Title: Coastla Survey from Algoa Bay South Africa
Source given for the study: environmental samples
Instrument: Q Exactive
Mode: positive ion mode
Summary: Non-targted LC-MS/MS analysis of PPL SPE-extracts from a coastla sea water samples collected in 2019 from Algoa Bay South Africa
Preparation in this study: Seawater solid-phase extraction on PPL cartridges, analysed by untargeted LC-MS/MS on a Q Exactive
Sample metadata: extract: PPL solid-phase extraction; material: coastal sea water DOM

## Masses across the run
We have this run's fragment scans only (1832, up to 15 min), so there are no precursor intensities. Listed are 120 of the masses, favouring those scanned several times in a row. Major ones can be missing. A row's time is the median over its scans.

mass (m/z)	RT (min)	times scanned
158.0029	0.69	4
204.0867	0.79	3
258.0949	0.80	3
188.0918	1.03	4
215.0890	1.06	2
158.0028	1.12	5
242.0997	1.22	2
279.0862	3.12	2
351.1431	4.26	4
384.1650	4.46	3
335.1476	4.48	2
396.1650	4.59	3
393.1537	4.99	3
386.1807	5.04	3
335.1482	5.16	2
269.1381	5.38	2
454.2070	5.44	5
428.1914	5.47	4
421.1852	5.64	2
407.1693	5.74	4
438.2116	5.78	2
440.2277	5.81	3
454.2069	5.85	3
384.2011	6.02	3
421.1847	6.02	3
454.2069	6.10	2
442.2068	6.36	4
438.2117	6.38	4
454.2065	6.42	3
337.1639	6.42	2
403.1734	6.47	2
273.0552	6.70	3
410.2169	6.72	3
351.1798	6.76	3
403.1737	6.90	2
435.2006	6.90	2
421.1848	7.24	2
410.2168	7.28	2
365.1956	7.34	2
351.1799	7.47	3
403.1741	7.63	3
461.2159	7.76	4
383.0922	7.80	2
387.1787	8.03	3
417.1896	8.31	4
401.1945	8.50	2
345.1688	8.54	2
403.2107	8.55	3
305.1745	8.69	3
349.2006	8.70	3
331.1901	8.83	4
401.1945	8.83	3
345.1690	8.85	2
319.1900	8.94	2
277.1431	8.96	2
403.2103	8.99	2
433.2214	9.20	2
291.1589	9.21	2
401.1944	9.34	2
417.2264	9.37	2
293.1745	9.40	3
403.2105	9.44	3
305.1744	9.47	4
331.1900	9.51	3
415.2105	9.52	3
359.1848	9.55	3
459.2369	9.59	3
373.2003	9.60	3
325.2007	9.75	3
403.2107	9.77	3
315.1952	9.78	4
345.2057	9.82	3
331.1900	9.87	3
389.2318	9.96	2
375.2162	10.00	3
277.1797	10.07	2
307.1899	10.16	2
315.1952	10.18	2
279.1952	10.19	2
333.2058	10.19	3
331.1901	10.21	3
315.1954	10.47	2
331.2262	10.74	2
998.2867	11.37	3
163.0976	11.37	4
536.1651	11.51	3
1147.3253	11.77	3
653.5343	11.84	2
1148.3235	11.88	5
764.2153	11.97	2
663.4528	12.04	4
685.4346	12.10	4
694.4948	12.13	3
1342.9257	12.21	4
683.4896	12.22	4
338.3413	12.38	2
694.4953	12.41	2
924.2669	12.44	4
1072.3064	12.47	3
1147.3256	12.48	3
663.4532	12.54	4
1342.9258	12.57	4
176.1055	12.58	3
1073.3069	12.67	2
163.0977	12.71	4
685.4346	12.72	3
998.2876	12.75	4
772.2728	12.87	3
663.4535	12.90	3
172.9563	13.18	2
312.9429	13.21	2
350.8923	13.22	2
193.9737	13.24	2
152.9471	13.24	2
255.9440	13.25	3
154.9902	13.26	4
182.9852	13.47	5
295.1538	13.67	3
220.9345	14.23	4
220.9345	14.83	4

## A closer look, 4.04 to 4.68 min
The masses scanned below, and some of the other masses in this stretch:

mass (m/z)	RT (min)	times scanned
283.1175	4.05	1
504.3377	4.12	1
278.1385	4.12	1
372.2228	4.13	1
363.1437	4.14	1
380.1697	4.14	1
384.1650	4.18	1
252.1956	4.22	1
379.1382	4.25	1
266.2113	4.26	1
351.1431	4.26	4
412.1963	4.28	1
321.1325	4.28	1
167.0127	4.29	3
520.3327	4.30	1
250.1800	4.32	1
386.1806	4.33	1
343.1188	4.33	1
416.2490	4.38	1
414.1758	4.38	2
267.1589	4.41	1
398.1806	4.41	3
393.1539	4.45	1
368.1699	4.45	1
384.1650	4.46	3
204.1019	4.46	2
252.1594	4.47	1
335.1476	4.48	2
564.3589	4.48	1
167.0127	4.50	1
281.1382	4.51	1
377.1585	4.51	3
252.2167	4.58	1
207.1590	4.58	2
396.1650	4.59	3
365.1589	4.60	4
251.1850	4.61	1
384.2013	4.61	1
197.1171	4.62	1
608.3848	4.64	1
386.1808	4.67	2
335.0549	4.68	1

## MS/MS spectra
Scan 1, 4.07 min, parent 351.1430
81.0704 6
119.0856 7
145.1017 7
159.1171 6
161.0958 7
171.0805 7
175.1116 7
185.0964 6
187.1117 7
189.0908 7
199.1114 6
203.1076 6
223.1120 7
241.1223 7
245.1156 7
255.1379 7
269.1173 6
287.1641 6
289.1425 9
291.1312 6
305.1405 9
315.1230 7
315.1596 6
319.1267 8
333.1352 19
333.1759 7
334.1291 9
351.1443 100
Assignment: Tentative composition C18H23O7+. Confidence 0.88.
Peak formulas, by exact mass:
351.1443 C18H23O7+ precursor
315.1230 C18H19O5+ (loss of 2 H2O)
269.1173 C17H17O3+
255.1379 C17H19O2+ (loss of CH4O5)
241.1223 C16H17O2+
223.1120 C16H15O+
203.1076 C13H15O2+
199.1114 C14H15O+
189.0908 C12H13O2+
187.1117 C13H15O+
185.0964 C13H13O+
175.1116 C12H15O+
171.0805 C12H11O+
161.0958 C11H13O+
119.0856 C9H11+
81.0704 C6H9+

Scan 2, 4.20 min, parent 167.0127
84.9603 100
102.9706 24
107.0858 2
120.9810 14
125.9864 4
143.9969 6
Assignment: Likely inorganic or metal-containing ion. Confidence 0.80.

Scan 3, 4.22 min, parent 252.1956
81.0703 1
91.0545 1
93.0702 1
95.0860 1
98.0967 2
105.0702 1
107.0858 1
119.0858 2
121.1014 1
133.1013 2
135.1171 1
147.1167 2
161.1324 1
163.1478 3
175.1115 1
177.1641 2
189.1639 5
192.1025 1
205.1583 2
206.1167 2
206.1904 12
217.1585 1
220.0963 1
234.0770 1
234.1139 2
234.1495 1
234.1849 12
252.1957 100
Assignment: Ion formula C15H26NO2+; adduct and structure open. Confidence 1.00.
Peak formulas, by exact mass:
252.1957 C15H26NO2+ precursor
234.1849 C15H24NO+ (loss of H2O)
217.1585 C15H21O+ (loss of H2O + NH3)
206.1904 C14H24N+ (loss of CH2O2)
205.1583 C14H21O+ (loss of CH5NO)
189.1639 C14H21+ (loss of CH5NO2)
177.1641 C13H21+ (loss of C2H5NO2)
175.1115 C12H15O+
163.1478 C12H19+ (loss of C3H7NO2)
161.1324 C12H17+ (loss of C3H9NO2)
147.1167 C11H15+
135.1171 C10H15+
119.0858 C9H11+
107.0858 C8H11+
105.0702 C8H9+
98.0967 C6H12N+
95.0860 C7H11+
93.0702 C7H9+
91.0545 C7H7+
81.0703 C6H9+

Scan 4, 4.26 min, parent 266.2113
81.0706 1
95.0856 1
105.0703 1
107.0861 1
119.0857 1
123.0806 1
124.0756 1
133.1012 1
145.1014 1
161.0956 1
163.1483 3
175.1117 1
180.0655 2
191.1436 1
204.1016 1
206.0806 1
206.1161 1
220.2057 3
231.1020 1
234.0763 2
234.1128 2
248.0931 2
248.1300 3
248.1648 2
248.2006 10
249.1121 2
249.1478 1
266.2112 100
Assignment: Ion formula C16H28NO2+; adduct and structure open. Confidence 0.99.
Peak formulas, by exact mass:
266.2112 C16H28NO2+ precursor
248.2006 C16H26NO+ (loss of H2O)
220.2057 C15H26N+ (loss of CH2O2)
191.1436 C13H19O+ (loss of C3H9NO)
163.1483 C12H19+
124.0756 C7H10NO+
123.0806 C8H11O+
119.0857 C9H11+
107.0861 C8H11+
105.0703 C8H9+
95.0856 C7H11+
81.0706 C6H9+

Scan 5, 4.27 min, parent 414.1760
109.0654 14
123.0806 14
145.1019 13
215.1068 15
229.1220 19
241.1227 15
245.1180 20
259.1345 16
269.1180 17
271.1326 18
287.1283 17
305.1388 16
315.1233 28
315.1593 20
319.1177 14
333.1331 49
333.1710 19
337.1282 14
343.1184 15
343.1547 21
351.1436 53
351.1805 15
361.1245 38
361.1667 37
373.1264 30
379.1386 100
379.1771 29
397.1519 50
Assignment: Likely formula C19H24O9 ([M+NH4]+, ion C19H28NO9+). Confidence 0.95.
Peak formulas, by exact mass:
379.1386 C19H23O8+ (loss of H2O + NH3)
351.1436 C18H23O7+ (loss of CH5NO2)
343.1184 C19H19O6+
337.1282 C17H21O7+ (loss of C2H7NO2)
333.1331 C18H21O6+
319.1177 C17H19O6+
315.1233 C18H19O5+
305.1388 C17H21O5+
287.1283 C17H19O4+
271.1326 C17H19O3+
269.1180 C17H17O3+
245.1180 C15H17O3+
241.1227 C16H17O2+
229.1220 C15H17O2+
215.1068 C14H15O2+
123.0806 C8H11O+
109.0654 C7H9O+

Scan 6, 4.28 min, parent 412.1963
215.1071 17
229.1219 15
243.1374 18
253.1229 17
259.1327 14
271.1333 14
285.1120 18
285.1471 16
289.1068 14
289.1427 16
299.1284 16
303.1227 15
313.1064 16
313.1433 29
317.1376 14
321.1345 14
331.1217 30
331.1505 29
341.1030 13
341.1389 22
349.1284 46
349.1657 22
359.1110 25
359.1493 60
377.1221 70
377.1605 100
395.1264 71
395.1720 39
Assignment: Likely formula C20H26O8 ([M+NH4]+, ion C20H30NO8+). Confidence 0.93.
Peak formulas, by exact mass:
395.1720 C20H27O8+ (loss of NH3)
377.1605 C20H25O7+ (loss of H2O + NH3)
359.1493 C20H23O6+ (loss of 2 H2O + NH3)
349.1657 C19H25O6+ (loss of CH5NO2)
349.1284 C18H21O7+
341.1389 C20H21O5+
321.1345 C17H21O6+ (loss of C3H9NO2)
313.1433 C19H21O4+
313.1064 C18H17O5+
303.1227 C17H19O5+
299.1284 C18H19O4+
285.1120 C17H17O4+
271.1333 C17H19O3+
259.1327 C16H19O3+
253.1229 C17H17O2+
243.1374 C16H19O2+
229.1219 C15H17O2+
215.1071 C14H15O2+

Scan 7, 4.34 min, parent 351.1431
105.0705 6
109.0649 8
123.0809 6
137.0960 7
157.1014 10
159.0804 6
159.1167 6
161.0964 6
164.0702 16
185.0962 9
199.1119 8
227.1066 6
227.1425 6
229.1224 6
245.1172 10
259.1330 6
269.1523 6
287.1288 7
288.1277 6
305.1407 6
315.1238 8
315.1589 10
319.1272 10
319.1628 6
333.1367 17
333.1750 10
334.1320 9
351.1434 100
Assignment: Tentative composition C18H23O7+. Confidence 0.57.
Peak formulas, by exact mass:
351.1434 C18H23O7+ precursor
315.1238 C18H19O5+ (loss of 2 H2O)
287.1288 C17H19O4+ (loss of CH2O2 + H2O)
259.1330 C16H19O3+ (loss of C2H4O4)
245.1172 C15H17O3+
229.1224 C15H17O2+
227.1425 C16H19O+
227.1066 C15H15O2+
199.1119 C14H15O+
185.0962 C13H13O+
161.0964 C11H13O+
159.0804 C11H11O+
157.1014 C12H13+
137.0960 C9H13O+
123.0809 C8H11O+
109.0649 C7H9O+
105.0705 C8H9+

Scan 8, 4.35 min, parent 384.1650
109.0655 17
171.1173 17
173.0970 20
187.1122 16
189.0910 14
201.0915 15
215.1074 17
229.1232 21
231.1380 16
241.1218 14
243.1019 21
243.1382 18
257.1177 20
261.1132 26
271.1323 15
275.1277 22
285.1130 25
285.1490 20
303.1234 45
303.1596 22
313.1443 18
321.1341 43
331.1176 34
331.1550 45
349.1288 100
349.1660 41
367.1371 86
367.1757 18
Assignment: Likely formula C18H22O8 ([M+NH4]+, ion C18H26NO8+). Confidence 0.95.
Peak formulas, by exact mass:
349.1288 C18H21O7+ (loss of H2O + NH3)
331.1176 C18H19O6+ (loss of 2 H2O + NH3)
321.1341 C17H21O6+ (loss of CH5NO2)
303.1234 C17H19O5+
285.1130 C17H17O4+
275.1277 C16H19O4+
271.1323 C17H19O3+
261.1132 C15H17O4+
257.1177 C16H17O3+
243.1382 C16H19O2+
243.1019 C15H15O3+
241.1218 C16H17O2+
231.1380 C15H19O2+
229.1232 C15H17O2+
215.1074 C14H15O2+
201.0915 C13H13O2+
189.0910 C12H13O2+
187.1122 C13H15O+
173.0970 C12H13O+
171.1173 C13H15+
109.0655 C7H9O+

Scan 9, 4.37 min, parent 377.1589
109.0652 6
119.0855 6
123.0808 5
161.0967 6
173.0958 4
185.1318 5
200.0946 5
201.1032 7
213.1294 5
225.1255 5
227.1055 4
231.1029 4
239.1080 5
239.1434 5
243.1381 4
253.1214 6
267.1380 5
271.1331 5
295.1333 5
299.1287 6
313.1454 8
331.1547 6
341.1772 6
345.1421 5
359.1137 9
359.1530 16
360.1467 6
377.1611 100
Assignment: Ion formula C20H25O7+; adduct and structure open. Confidence 0.99.
Peak formulas, by exact mass:
377.1611 C20H25O7+ precursor
331.1547 C19H23O5+ (loss of CH2O2)
299.1287 C18H19O4+ (loss of C2H6O3)
295.1333 C19H19O3+
271.1331 C17H19O3+
267.1380 C18H19O2+
243.1381 C16H19O2+
239.1434 C17H19O+
239.1080 C16H15O2+
231.1029 C14H15O3+
185.1318 C14H17+
173.0958 C12H13O+
161.0967 C11H13O+
123.0808 C8H11O+
119.0855 C9H11+
109.0652 C7H9O+

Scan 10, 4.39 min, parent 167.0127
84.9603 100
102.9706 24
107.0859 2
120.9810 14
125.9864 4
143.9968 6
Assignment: Likely inorganic or metal-containing ion. Confidence 0.80.

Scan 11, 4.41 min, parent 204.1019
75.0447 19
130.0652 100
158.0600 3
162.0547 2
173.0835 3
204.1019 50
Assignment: Ion formula C12H14NO2+; adduct and structure open. Confidence 0.99.
Peak formulas, by exact mass:
204.1019 C12H14NO2+ precursor
130.0652 C9H8N+ (loss of C3H6O2)
75.0447 C3H7O2+

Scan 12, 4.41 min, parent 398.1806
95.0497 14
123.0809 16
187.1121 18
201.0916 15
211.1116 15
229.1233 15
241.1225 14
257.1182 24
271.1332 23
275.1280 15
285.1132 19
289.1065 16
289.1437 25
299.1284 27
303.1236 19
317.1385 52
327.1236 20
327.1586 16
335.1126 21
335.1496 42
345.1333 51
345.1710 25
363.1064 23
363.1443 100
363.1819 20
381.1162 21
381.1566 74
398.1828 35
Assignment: Likely formula C19H24O8 ([M+NH4]+, ion C19H28NO8+). Confidence 0.97.
Peak formulas, by exact mass:
398.1828 C19H28NO8+ precursor
363.1443 C19H23O7+ (loss of H2O + NH3)
345.1333 C19H21O6+ (loss of 2 H2O + NH3)
335.1496 C18H23O6+ (loss of CH5NO2)
335.1126 C17H19O7+
327.1236 C19H19O5+
317.1385 C18H21O5+
303.1236 C17H19O5+
299.1284 C18H19O4+
289.1437 C17H21O4+
289.1065 C16H17O5+
285.1132 C17H17O4+
275.1280 C16H19O4+
271.1332 C17H19O3+
257.1182 C16H17O3+
241.1225 C16H17O2+
229.1233 C15H17O2+
211.1116 C15H15O+
201.0916 C13H13O2+
187.1121 C13H15O+
123.0809 C8H11O+
95.0497 C6H7O+

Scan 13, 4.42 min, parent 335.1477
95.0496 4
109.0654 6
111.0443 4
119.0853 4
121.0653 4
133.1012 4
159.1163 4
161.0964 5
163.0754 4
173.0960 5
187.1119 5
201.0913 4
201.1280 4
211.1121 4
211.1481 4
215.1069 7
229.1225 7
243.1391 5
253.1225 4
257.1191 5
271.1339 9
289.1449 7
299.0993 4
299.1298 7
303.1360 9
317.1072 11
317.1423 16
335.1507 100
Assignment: Tentative composition C18H23O6+. This ion alone may not settle the call. Confidence 0.63.
Peak formulas, by exact mass:
335.1507 C18H23O6+ precursor
289.1449 C17H21O4+ (loss of CH2O2)
271.1339 C17H19O3+ (loss of CH2O2 + H2O)
253.1225 C17H17O2+
243.1391 C16H19O2+ (loss of C2H4O4)
229.1225 C15H17O2+
215.1069 C14H15O2+
211.1481 C16H19+
211.1121 C15H15O+
201.1280 C14H17O+
201.0913 C13H13O2+
187.1119 C13H15O+
173.0960 C12H13O+
163.0754 C10H11O2+
161.0964 C11H13O+
121.0653 C8H9O+
119.0853 C9H11+
111.0443 C6H7O2+
109.0654 C7H9O+
95.0496 C6H7O+

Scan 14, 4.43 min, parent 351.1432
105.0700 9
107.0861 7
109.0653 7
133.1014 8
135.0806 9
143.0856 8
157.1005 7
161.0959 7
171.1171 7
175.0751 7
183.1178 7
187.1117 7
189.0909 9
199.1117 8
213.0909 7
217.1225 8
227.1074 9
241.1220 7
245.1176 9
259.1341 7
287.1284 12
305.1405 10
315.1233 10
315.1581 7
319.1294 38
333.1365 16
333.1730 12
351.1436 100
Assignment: Likely formula C18H22O7 ([M+H]+, ion C18H23O7+). Confidence 0.91.
Peak formulas, by exact mass:
351.1436 C18H23O7+ precursor
315.1233 C18H19O5+ (loss of 2 H2O)
287.1284 C17H19O4+ (loss of CH2O2 + H2O)
259.1341 C16H19O3+ (loss of C2H4O4)
245.1176 C15H17O3+
241.1220 C16H17O2+
227.1074 C15H15O2+
217.1225 C14H17O2+
213.0909 C14H13O2+
199.1117 C14H15O+
189.0909 C12H13O2+
187.1117 C13H15O+
183.1178 C14H15+
175.0751 C11H11O2+
171.1171 C13H15+
161.0959 C11H13O+
157.1005 C12H13+
143.0856 C11H11+
109.0653 C7H9O+
107.0861 C8H11+
105.0700 C8H9+

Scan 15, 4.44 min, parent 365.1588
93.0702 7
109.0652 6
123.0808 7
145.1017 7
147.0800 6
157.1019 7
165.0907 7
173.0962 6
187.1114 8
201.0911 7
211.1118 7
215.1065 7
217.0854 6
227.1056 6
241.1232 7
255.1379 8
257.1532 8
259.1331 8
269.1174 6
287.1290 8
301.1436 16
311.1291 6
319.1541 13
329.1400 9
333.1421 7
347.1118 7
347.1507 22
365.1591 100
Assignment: Likely formula C19H24O7 ([M+H]+, ion C19H25O7+). Confidence 0.91.
Peak formulas, by exact mass:
365.1591 C19H25O7+ precursor
347.1507 C19H23O6+ (loss of H2O)
329.1400 C19H21O5+ (loss of 2 H2O)
319.1541 C18H23O5+ (loss of CH2O2)
311.1291 C19H19O4+ (loss of 3 H2O)
301.1436 C18H21O4+ (loss of CH2O2 + H2O)
287.1290 C17H19O4+ (loss of C2H6O3)
269.1174 C17H17O3+
259.1331 C16H19O3+
257.1532 C17H21O2+
255.1379 C17H19O2+
241.1232 C16H17O2+
217.0854 C13H13O3+
215.1065 C14H15O2+
211.1118 C15H15O+
201.0911 C13H13O2+
187.1114 C13H15O+
173.0962 C12H13O+
165.0907 C10H13O2+
157.1019 C12H13+
147.0800 C10H11O+
123.0808 C8H11O+
109.0652 C7H9O+
93.0702 C7H9+

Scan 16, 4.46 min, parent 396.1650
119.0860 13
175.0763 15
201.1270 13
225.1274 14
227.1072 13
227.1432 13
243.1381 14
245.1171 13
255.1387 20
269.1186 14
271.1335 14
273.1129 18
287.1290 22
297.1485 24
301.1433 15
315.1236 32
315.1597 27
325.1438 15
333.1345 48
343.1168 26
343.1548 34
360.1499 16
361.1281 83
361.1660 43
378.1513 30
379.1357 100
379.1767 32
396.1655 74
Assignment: Likely formula C19H22O8 ([M+NH4]+, ion C19H26NO8+). Confidence 0.88.
Peak formulas, by exact mass:
396.1655 C19H26NO8+ precursor
361.1281 C19H21O7+ (loss of H2O + NH3)
333.1345 C18H21O6+ (loss of CH5NO2)
315.1236 C18H19O5+
301.1433 C18H21O4+ (loss of CH5NO4)
287.1290 C17H19O4+
273.1129 C16H17O4+
271.1335 C17H19O3+
269.1186 C17H17O3+
255.1387 C17H19O2+
245.1171 C15H17O3+
243.1381 C16H19O2+
227.1432 C16H19O+
227.1072 C15H15O2+
225.1274 C16H17O+
201.1270 C14H17O+
175.0763 C11H11O2+
119.0860 C9H11+

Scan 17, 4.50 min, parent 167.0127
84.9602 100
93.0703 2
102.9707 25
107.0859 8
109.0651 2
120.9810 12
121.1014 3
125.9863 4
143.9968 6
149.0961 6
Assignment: Likely inorganic or metal-containing ion. Confidence 0.80.

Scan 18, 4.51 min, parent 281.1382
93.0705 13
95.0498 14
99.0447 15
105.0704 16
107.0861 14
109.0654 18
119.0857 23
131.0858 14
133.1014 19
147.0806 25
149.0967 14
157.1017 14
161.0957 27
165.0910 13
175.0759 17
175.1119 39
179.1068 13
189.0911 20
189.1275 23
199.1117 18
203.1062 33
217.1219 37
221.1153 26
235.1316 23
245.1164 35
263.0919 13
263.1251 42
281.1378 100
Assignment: Likely formula C15H20O5 ([M+H]+, ion C15H21O5+). Confidence 0.90.
Peak formulas, by exact mass:
281.1378 C15H21O5+ precursor
217.1219 C14H17O2+ (loss of CH2O2 + H2O)
203.1062 C13H15O2+ (loss of C2H6O3)
199.1117 C14H15O+
189.1275 C13H17O+ (loss of C2H4O4)
189.0911 C12H13O2+ (loss of C3H8O3)
179.1068 C11H15O2+
175.1119 C12H15O+
175.0759 C11H11O2+
165.0910 C10H13O2+
161.0957 C11H13O+
157.1017 C12H13+
149.0967 C10H13O+
147.0806 C10H11O+
131.0858 C10H11+
119.0857 C9H11+
109.0654 C7H9O+
107.0861 C8H11+
105.0704 C8H9+
99.0447 C5H7O2+
95.0498 C6H7O+
93.0705 C7H9+

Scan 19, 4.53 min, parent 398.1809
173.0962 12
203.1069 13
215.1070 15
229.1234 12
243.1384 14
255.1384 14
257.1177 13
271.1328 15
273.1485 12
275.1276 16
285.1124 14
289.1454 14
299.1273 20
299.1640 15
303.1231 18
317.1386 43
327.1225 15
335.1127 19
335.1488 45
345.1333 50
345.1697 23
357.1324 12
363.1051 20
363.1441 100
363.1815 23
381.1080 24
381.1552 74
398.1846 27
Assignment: Likely formula C19H24O8 ([M+NH4]+, ion C19H28NO8+). Confidence 0.96.
Peak formulas, by exact mass:
398.1846 C19H28NO8+ precursor
381.1552 C19H25O8+ (loss of NH3)
363.1441 C19H23O7+ (loss of H2O + NH3)
345.1333 C19H21O6+ (loss of 2 H2O + NH3)
335.1488 C18H23O6+ (loss of CH5NO2)
335.1127 C17H19O7+
327.1225 C19H19O5+
317.1386 C18H21O5+
303.1231 C17H19O5+
299.1273 C18H19O4+
285.1124 C17H17O4+
275.1276 C16H19O4+
273.1485 C17H21O3+
271.1328 C17H19O3+
257.1177 C16H17O3+
255.1384 C17H19O2+
243.1384 C16H19O2+
229.1234 C15H17O2+
215.1070 C14H15O2+
203.1069 C13H15O2+
173.0962 C12H13O+

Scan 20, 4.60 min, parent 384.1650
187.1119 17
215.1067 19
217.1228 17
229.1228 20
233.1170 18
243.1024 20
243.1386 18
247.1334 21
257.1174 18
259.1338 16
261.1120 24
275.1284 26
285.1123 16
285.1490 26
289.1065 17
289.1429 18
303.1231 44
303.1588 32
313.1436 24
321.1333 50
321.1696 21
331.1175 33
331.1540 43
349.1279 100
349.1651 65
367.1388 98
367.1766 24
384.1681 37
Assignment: Likely formula C18H22O8 ([M+NH4]+, ion C18H26NO8+). Confidence 0.94.
Peak formulas, by exact mass:
384.1681 C18H26NO8+ precursor
367.1388 C18H23O8+ (loss of NH3)
349.1279 C18H21O7+ (loss of H2O + NH3)
331.1175 C18H19O6+ (loss of 2 H2O + NH3)
321.1333 C17H21O6+ (loss of CH5NO2)
303.1231 C17H19O5+
289.1429 C17H21O4+ (loss of CH5NO4)
289.1065 C16H17O5+
285.1123 C17H17O4+
275.1284 C16H19O4+
261.1120 C15H17O4+
259.1338 C16H19O3+
257.1174 C16H17O3+
247.1334 C15H19O3+
243.1386 C16H19O2+
243.1024 C15H15O3+
233.1170 C14H17O3+
229.1228 C15H17O2+
217.1228 C14H17O2+
215.1067 C14H15O2+
187.1119 C13H15O+

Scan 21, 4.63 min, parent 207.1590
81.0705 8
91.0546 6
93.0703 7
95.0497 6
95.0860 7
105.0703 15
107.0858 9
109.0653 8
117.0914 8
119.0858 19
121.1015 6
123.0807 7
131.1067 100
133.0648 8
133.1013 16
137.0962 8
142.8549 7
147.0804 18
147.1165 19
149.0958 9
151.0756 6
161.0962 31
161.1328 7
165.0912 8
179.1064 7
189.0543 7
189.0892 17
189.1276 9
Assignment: Likely formula C10H22O4 ([M+H]+, ion C10H23O4+). Confidence 0.98.
Peak formulas, by exact mass:
137.0962 C9H13O+
131.1067 C7H15O2+ (loss of C3H8O2)
123.0807 C8H11O+
119.0858 C9H11+
117.0914 C6H13O2+ (loss of C4H10O2)
109.0653 C7H9O+
107.0858 C8H11+
105.0703 C8H9+
95.0860 C7H11+
95.0497 C6H7O+
93.0703 C7H9+
91.0546 C7H7+
81.0705 C6H9+

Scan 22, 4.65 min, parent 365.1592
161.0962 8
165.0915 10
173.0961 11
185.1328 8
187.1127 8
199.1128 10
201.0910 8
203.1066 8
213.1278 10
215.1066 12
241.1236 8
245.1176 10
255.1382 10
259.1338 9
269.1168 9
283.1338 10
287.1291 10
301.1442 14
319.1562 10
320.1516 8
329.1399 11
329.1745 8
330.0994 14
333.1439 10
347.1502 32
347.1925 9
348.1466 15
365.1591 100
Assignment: Likely formula C19H24O7 ([M+H]+, ion C19H25O7+). Confidence 0.91.
Peak formulas, by exact mass:
365.1591 C19H25O7+ precursor
347.1502 C19H23O6+ (loss of H2O)
329.1399 C19H21O5+ (loss of 2 H2O)
301.1442 C18H21O4+ (loss of CH2O2 + H2O)
287.1291 C17H19O4+ (loss of C2H6O3)
283.1338 C18H19O3+
269.1168 C17H17O3+
259.1338 C16H19O3+
255.1382 C17H19O2+
245.1176 C15H17O3+
241.1236 C16H17O2+
215.1066 C14H15O2+
213.1278 C15H17O+
203.1066 C13H15O2+
201.0910 C13H13O2+
199.1128 C14H15O+
187.1127 C13H15O+
185.1328 C14H17+
173.0961 C12H13O+
165.0915 C10H13O2+
161.0962 C11H13O+

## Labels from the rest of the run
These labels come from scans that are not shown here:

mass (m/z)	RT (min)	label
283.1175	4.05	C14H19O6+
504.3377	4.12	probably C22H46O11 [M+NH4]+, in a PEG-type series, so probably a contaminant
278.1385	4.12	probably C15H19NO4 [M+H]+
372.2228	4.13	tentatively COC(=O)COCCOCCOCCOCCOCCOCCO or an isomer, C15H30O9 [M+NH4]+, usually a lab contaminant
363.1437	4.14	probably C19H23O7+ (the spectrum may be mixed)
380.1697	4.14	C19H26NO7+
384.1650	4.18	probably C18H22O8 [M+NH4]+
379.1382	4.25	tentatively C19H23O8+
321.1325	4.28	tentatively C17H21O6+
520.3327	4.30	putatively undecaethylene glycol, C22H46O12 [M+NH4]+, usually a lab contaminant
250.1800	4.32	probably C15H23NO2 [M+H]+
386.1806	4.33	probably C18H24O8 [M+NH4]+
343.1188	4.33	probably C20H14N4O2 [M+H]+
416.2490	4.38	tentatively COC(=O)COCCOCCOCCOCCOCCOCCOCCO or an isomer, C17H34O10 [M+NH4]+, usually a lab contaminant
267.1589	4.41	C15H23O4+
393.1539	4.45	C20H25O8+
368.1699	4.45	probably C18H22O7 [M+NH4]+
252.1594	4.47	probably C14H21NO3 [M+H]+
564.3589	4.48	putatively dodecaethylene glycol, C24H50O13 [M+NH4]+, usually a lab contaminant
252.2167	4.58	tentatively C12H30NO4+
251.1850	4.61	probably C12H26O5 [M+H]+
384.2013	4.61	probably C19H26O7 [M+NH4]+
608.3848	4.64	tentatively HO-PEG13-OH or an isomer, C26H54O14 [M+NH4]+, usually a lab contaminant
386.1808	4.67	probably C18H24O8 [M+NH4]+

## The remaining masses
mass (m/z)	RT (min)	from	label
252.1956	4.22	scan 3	C15H26NO2+
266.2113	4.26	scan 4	C16H28NO2+
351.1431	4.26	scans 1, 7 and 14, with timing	probably [M+H-H2O]+ of the molecule that gives 386.1806 (C18H24O8)
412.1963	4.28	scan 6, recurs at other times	probably C20H26O8 [M+NH4]+ (perhaps background, or a peak's tail)
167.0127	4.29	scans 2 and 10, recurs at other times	probably an inorganic or metal-containing ion (perhaps background, or a peak's tail)
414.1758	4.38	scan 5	probably C19H24O9 [M+NH4]+
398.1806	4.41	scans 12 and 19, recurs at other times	probably C19H24O8 [M+NH4]+ (perhaps background, or a peak's tail)
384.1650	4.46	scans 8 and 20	probably C18H22O8 [M+NH4]+
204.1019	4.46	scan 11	C12H14NO2+
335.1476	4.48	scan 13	tentatively C18H23O6+
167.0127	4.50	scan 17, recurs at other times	probably an inorganic or metal-containing ion (perhaps background, or a peak's tail)
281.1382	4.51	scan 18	probably C15H20O5 [M+H]+
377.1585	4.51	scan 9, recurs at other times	C20H25O7+ (perhaps background, or a peak's tail)
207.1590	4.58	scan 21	probably C10H22O4 [M+H]+
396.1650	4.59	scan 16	probably C19H22O8 [M+NH4]+
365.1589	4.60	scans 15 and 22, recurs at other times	probably C19H24O7 [M+H]+ (perhaps background, or a peak's tail)
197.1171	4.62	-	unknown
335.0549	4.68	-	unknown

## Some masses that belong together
- At 4.33 min, 2 masses probably come from one molecule, C18H24O8: 386.1806 [M+NH4]+ and 351.1431 [M+H-H2O]+.